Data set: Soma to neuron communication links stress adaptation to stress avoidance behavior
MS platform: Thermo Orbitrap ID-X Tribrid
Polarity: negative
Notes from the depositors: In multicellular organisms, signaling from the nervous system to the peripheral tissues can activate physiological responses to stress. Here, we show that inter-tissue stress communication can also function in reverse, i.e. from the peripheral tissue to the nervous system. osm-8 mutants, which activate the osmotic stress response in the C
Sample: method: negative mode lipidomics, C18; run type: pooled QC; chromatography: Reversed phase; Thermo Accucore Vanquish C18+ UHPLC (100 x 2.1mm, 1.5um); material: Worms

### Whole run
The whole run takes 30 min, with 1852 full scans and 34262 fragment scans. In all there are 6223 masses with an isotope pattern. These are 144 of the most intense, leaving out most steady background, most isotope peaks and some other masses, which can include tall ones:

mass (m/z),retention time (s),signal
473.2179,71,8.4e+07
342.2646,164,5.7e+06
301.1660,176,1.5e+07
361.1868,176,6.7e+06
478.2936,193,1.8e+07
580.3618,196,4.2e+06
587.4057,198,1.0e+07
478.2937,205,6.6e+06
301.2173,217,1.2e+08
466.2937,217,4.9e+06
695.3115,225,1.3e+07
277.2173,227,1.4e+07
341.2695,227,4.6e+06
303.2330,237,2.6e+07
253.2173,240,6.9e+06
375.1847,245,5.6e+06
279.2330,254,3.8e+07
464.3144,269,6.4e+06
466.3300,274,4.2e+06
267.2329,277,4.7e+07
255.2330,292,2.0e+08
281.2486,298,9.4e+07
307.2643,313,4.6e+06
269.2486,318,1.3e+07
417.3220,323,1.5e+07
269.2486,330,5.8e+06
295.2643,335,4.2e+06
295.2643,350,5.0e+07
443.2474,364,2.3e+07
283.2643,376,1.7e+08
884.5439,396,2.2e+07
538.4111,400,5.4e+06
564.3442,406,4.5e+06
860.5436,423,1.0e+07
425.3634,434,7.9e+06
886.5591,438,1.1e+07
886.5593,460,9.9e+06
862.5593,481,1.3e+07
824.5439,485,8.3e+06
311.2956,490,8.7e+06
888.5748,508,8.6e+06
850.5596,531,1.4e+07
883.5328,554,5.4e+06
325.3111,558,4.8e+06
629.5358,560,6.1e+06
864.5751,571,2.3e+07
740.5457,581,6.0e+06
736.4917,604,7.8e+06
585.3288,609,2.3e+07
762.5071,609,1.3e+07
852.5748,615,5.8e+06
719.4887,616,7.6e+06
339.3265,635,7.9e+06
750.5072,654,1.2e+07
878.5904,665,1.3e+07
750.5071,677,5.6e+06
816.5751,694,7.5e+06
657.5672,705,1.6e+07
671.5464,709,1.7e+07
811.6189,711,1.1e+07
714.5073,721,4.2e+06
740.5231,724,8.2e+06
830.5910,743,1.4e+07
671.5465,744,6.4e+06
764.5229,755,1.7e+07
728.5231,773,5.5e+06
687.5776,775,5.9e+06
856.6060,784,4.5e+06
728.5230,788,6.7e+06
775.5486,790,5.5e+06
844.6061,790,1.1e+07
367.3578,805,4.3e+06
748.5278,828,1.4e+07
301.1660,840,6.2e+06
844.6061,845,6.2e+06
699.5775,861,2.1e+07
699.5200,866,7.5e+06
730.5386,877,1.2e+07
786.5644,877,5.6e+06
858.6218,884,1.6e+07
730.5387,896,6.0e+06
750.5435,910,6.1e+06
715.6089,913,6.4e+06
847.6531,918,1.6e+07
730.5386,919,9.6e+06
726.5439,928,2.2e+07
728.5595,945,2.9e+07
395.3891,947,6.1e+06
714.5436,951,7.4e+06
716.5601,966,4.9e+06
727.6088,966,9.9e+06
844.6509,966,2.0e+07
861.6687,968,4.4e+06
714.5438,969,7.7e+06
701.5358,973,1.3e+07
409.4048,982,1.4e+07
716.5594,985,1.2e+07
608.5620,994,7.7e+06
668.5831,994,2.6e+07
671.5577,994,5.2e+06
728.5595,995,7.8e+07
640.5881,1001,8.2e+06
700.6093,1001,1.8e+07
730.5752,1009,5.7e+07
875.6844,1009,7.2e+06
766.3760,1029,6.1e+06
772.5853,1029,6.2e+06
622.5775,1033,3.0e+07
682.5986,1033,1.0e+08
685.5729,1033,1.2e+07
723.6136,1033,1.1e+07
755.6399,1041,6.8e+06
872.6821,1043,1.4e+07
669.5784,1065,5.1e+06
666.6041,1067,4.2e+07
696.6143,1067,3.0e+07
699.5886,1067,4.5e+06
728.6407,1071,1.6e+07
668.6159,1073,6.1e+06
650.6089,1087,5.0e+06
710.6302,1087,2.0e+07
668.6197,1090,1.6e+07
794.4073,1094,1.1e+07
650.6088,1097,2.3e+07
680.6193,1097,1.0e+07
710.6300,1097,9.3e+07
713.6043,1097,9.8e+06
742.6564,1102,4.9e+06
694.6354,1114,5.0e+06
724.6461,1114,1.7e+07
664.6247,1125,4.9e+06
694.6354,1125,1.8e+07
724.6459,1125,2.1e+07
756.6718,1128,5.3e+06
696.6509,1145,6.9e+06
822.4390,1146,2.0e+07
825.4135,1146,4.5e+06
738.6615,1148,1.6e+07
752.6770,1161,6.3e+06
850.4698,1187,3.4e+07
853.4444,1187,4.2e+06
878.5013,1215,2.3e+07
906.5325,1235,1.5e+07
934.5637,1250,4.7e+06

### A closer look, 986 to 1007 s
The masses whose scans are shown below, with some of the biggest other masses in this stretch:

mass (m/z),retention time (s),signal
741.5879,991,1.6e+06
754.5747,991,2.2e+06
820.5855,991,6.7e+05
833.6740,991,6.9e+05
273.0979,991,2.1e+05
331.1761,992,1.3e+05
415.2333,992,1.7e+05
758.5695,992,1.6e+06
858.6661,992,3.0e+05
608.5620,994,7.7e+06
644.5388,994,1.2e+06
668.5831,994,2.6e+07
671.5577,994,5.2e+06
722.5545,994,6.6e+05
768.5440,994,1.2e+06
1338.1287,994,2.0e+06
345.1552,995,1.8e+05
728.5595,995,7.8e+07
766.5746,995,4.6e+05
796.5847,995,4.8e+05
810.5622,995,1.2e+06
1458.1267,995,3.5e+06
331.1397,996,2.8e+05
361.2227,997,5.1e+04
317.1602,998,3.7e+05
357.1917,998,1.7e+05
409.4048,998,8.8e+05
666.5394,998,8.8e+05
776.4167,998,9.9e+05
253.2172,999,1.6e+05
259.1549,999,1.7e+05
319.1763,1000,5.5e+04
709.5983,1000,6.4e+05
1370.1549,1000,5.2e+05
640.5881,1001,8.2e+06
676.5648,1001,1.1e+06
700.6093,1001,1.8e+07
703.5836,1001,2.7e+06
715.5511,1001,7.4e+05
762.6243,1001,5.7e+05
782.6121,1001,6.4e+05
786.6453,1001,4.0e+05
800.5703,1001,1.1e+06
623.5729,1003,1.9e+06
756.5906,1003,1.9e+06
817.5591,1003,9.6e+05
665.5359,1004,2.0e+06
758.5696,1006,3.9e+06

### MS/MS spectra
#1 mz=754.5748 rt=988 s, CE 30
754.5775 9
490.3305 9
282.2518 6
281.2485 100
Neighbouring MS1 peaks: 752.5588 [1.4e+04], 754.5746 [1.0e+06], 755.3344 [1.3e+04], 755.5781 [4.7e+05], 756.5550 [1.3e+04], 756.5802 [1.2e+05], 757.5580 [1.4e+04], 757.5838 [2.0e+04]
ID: Composition C43H81NO7P-; not identified further. Class: Glycerophospholipids.
Annotated peaks: 754.5775 C43H81NO7P- precursor | 490.3305 C25H49NO6P- | 281.2485 C18H33O2-

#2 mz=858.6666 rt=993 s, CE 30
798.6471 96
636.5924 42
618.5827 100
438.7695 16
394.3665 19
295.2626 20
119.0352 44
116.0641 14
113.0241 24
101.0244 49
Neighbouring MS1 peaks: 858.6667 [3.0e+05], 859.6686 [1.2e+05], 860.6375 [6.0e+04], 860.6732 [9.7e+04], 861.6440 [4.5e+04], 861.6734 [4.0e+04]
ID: Likely formula C46H89NO9 ([M+CH3COO]-, ion C48H92NO11-). Class: Fatty Acyls.
Annotated peaks: 798.6471 C46H88NO9- loss of C2H4O2 | 636.5924 C40H78NO4- | 618.5827 C40H76NO3- | 119.0352 C4H7O4- | 116.0641 C9H8-• | 113.0241 C5H5O3- | 101.0244 C4H5O3-

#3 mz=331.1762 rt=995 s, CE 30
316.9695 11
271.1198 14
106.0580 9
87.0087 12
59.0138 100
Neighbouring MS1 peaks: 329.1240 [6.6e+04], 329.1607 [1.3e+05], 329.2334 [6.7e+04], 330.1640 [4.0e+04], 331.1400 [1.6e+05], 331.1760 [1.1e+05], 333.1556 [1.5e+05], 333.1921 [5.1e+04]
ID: Composition C16H27O7-; not identified further.
Annotated peaks: 87.0087 C3H3O3- | 59.0138 C2H3O2-

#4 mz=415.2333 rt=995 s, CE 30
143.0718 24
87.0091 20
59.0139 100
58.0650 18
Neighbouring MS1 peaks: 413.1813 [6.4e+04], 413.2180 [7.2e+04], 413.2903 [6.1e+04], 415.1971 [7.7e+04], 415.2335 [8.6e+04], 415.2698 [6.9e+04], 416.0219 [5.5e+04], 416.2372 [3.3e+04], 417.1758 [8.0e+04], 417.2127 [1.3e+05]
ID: Composition C21H35O8-; not identified further.
Annotated peaks: 143.0718 C7H11O3- | 87.0091 C3H3O3- | 59.0139 C2H3O2-

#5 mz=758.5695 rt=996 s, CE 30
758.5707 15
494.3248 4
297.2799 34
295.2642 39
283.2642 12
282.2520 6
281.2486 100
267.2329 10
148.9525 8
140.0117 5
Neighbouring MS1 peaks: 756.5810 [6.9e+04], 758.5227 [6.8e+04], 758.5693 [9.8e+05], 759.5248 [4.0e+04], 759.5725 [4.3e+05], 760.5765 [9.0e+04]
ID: Fragments are those of a phosphatidylethanolamine. Mass fits PE 37:1, C42H82NO8P, as [M-H]-.
Annotated peaks: 758.5707 C42H81NO8P- precursor | 494.3248 C24H49NO7P- | 297.2799 C19H37O2- | 295.2642 C19H35O2- | 283.2642 C18H35O2- | 281.2486 C18H33O2- | 267.2329 C17H31O2- | 140.0117 C2H7NO4P-

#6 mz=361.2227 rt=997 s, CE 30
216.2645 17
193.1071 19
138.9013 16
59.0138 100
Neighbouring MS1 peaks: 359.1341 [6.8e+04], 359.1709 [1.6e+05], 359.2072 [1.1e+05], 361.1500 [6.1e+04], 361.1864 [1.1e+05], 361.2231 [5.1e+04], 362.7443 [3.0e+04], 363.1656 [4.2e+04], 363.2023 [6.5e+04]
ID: Composition C18H33O7-; not identified further.
Annotated peaks: 59.0138 C2H3O2-

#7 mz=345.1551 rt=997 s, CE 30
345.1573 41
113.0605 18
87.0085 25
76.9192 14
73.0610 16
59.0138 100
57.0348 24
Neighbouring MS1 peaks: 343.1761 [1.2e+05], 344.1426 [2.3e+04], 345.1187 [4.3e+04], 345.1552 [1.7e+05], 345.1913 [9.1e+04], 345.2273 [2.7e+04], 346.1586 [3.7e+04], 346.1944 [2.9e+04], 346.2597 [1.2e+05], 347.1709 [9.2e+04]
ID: Composition C16H25O8-; not identified further.
Annotated peaks: 345.1573 C16H25O8- precursor | 113.0605 C6H9O2- | 87.0085 C3H3O3- | 59.0138 C2H3O2- | 57.0348 C3H5O-

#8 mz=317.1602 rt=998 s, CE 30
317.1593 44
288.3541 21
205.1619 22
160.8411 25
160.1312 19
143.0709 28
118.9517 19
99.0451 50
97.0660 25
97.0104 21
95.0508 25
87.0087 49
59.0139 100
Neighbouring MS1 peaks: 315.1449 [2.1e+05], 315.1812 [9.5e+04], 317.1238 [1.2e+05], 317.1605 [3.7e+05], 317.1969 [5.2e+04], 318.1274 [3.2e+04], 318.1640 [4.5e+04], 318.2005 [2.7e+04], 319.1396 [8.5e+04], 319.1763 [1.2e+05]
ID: Composition C15H25O7-; not identified further.
Annotated peaks: 317.1593 C15H25O7- precursor | 143.0709 C7H11O3- | 99.0451 C5H7O2- | 97.0660 C6H9O- | 95.0508 C6H7O- | 87.0087 C3H3O3- | 59.0139 C2H3O2-

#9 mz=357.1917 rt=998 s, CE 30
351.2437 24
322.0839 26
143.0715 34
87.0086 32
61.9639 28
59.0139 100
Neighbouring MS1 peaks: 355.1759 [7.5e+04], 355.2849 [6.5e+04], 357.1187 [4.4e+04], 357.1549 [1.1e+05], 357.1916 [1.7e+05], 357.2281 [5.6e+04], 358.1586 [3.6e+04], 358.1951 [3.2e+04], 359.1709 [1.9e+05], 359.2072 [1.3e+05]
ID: Composition C18H29O7-; not identified further.
Annotated peaks: 143.0715 C7H11O3- | 87.0086 C3H3O3- | 59.0139 C2H3O2-

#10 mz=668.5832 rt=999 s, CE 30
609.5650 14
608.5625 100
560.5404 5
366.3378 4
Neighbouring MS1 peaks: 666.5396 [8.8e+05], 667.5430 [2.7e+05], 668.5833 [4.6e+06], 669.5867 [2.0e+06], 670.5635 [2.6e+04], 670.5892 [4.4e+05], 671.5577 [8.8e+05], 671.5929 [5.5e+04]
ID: Composition C40H78NO6-; not identified further.
Annotated peaks: 608.5625 C38H74NO4- loss of C2H4O2 | 560.5404 C37H70NO2- | 366.3378 C23H44NO2-

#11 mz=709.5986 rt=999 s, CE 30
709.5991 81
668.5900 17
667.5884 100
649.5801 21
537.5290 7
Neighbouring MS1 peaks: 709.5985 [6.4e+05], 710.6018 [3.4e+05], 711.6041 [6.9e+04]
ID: Ion formula probably C43H81O7-.
Annotated peaks: 709.5991 C43H81O7- precursor | 667.5884 C41H79O6- loss of C2H2O

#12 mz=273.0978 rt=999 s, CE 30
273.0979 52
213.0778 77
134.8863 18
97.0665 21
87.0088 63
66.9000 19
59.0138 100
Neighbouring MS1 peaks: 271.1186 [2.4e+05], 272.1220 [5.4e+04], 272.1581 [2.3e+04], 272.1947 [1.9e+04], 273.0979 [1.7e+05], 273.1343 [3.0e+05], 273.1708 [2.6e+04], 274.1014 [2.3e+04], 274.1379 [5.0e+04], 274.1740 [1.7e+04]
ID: Composition C12H17O7-; not identified further.
Annotated peaks: 273.0979 C12H17O7- precursor | 213.0778 C10H13O5- loss of C2H4O2 | 97.0665 C6H9O- | 87.0088 C3H3O3- | 59.0138 C2H3O2-

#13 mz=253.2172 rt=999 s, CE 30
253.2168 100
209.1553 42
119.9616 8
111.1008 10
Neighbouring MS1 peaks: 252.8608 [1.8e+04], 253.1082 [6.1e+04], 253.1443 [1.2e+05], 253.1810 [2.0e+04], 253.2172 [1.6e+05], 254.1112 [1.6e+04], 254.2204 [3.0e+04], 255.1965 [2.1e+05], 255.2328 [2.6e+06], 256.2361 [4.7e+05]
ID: Composition C16H29O2-; not identified further. May be an in-source fragment.
Annotated peaks: 253.2168 C16H29O2- precursor | 209.1553 C13H21O2- loss of C3H8

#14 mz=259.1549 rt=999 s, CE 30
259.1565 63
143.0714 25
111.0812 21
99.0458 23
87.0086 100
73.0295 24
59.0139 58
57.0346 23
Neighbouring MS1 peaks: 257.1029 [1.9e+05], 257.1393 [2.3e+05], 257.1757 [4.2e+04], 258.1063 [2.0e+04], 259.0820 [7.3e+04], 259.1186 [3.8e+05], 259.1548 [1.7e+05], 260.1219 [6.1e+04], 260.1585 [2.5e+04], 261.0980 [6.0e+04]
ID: Composition C13H23O5-; not identified further.
Annotated peaks: 259.1565 C13H23O5- precursor | 143.0714 C7H11O3- | 111.0812 C7H11O- | 99.0458 C5H7O2- | 87.0086 C3H3O3- | 73.0295 C3H5O2- | 59.0139 C2H3O2- | 57.0346 C3H5O-

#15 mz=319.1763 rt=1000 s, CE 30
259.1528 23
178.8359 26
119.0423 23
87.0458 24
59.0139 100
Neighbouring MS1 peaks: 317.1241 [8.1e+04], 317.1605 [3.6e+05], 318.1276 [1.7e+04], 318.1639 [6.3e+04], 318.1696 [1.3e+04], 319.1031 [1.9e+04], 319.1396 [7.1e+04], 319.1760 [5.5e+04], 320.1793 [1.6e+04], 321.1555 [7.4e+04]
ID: Ion formula probably C15H27O7-. This ion alone may not settle the call. The spectrum may be mixed.
Annotated peaks: 87.0458 C4H7O2- | 59.0139 C2H3O2-

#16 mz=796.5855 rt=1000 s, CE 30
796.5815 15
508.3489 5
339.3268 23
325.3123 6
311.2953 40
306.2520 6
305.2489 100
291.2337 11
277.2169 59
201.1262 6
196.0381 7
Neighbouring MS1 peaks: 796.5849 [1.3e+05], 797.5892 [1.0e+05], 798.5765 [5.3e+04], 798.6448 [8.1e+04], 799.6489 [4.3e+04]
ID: Lipid: PE 40:3 (C45H84NO8P, [M-H]-).
Annotated peaks: 796.5815 C45H83NO8P- precursor | 339.3268 C22H43O2- | 311.2953 C20H39O2- | 305.2489 C20H33O2- | 291.2337 C19H31O2- | 277.2169 C18H29O2- | 196.0381 C5H11NO5P-

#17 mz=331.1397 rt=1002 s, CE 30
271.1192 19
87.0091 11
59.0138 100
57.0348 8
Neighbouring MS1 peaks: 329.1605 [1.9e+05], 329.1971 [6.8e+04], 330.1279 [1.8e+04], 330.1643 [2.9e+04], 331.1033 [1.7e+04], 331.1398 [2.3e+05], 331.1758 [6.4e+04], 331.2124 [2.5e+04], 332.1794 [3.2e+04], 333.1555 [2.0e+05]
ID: Composition C15H23O8-; not identified further.
Annotated peaks: 271.1192 C13H19O6- loss of C2H4O2 | 87.0091 C3H3O3- | 59.0138 C2H3O2- | 57.0348 C3H5O-

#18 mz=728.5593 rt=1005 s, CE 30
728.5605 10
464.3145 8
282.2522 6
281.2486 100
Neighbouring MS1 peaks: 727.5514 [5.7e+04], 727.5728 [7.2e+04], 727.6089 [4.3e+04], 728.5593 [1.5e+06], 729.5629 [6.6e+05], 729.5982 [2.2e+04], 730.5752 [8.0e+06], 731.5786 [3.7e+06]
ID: Likely formula C41H80NO7P ([M-H]-, ion C41H79NO7P-). Class: Glycerophospholipids.
Annotated peaks: 728.5605 C41H79NO7P- precursor | 464.3145 C23H47NO6P- | 281.2486 C18H33O2-

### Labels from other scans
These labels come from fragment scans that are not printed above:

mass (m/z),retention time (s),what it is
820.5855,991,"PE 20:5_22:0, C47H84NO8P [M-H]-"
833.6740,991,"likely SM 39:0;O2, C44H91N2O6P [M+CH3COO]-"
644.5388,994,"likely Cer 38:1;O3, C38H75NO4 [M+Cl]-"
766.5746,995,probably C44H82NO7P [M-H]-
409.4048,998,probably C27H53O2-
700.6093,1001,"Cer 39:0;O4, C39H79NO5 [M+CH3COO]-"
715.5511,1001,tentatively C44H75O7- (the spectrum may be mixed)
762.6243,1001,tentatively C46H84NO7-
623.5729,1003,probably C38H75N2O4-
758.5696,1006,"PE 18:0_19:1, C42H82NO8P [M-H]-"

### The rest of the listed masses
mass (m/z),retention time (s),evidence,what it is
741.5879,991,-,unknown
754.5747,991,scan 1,C43H81NO7P-
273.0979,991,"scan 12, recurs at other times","C12H17O7- (perhaps background, or a peak's tail)"
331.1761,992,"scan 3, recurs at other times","C16H27O7- (perhaps background, or a peak's tail)"
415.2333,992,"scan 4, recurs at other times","C21H35O8- (perhaps background, or a peak's tail)"
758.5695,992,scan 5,"PE 37:1, C42H82NO8P [M-H]-"
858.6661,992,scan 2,probably C46H89NO9 [M+CH3COO]-
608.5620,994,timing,probably [M-H]- of the molecule that gives 644.5388 (likely Cer 38:1;O3)
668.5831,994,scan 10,C40H78NO6-
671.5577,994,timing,probably [M+NO3]- of the molecule that gives 644.5388 (likely Cer 38:1;O3)
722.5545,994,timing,probably [M+CF3COO]- of the molecule that gives 644.5388 (likely Cer 38:1;O3)
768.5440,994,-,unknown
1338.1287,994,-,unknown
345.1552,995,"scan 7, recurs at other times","C16H25O8- (perhaps background, or a peak's tail)"
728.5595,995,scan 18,probably C41H80NO7P [M-H]-
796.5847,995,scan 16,"PE 40:3, C45H84NO8P [M-H]-"
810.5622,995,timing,probably [M-H+CH3COONa]- of the molecule that gives 728.5595 (C41H80NO7P)
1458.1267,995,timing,probably [2M-H]- of the molecule that gives 728.5595 (C41H80NO7P)
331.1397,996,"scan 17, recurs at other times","C15H23O8- (perhaps background, or a peak's tail)"
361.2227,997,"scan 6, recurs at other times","C18H33O7- (perhaps background, or a peak's tail)"
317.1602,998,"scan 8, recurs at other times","C15H25O7- (perhaps background, or a peak's tail)"
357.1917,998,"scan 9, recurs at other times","C18H29O7- (perhaps background, or a peak's tail)"
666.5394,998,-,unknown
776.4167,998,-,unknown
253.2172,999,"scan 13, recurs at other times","C16H29O2- (perhaps background, or a peak's tail)"
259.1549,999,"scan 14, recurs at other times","C13H23O5- (perhaps background, or a peak's tail)"
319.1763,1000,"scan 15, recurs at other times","tentatively C15H27O7- (the spectrum may be mixed) (perhaps background, or a peak's tail)"
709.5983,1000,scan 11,tentatively C43H81O7-
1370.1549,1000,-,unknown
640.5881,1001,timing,probably [M-H]- of the molecule that gives 700.6093 (Cer 39:0;O4)
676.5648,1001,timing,probably [M+Cl]- of the molecule that gives 700.6093 (Cer 39:0;O4)
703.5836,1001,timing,probably [M+NO3]- of the molecule that gives 700.6093 (Cer 39:0;O4)
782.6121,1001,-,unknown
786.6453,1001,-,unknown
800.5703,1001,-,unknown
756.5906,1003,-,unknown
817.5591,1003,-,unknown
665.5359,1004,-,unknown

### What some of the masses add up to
- At 994 s, 4 masses probably come from one molecule, likely Cer 38:1;O3 (C38H75NO4): 644.5388 [M+Cl]-, 608.5620 [M-H]-, 671.5577 [M+NO3]- and 722.5545 [M+CF3COO]-.
- At 995 s, 3 masses probably come from one molecule, C41H80NO7P: 728.5595 [M-H]-, 810.5622 [M-H+CH3COONa]- and 1458.1267 [2M-H]-.
- At 1001 s, 4 masses probably come from one molecule, Cer 39:0;O4 (C39H79NO5): 700.6093 [M+CH3COO]-, 640.5881 [M-H]-, 676.5648 [M+Cl]- and 703.5836 [M+NO3]-.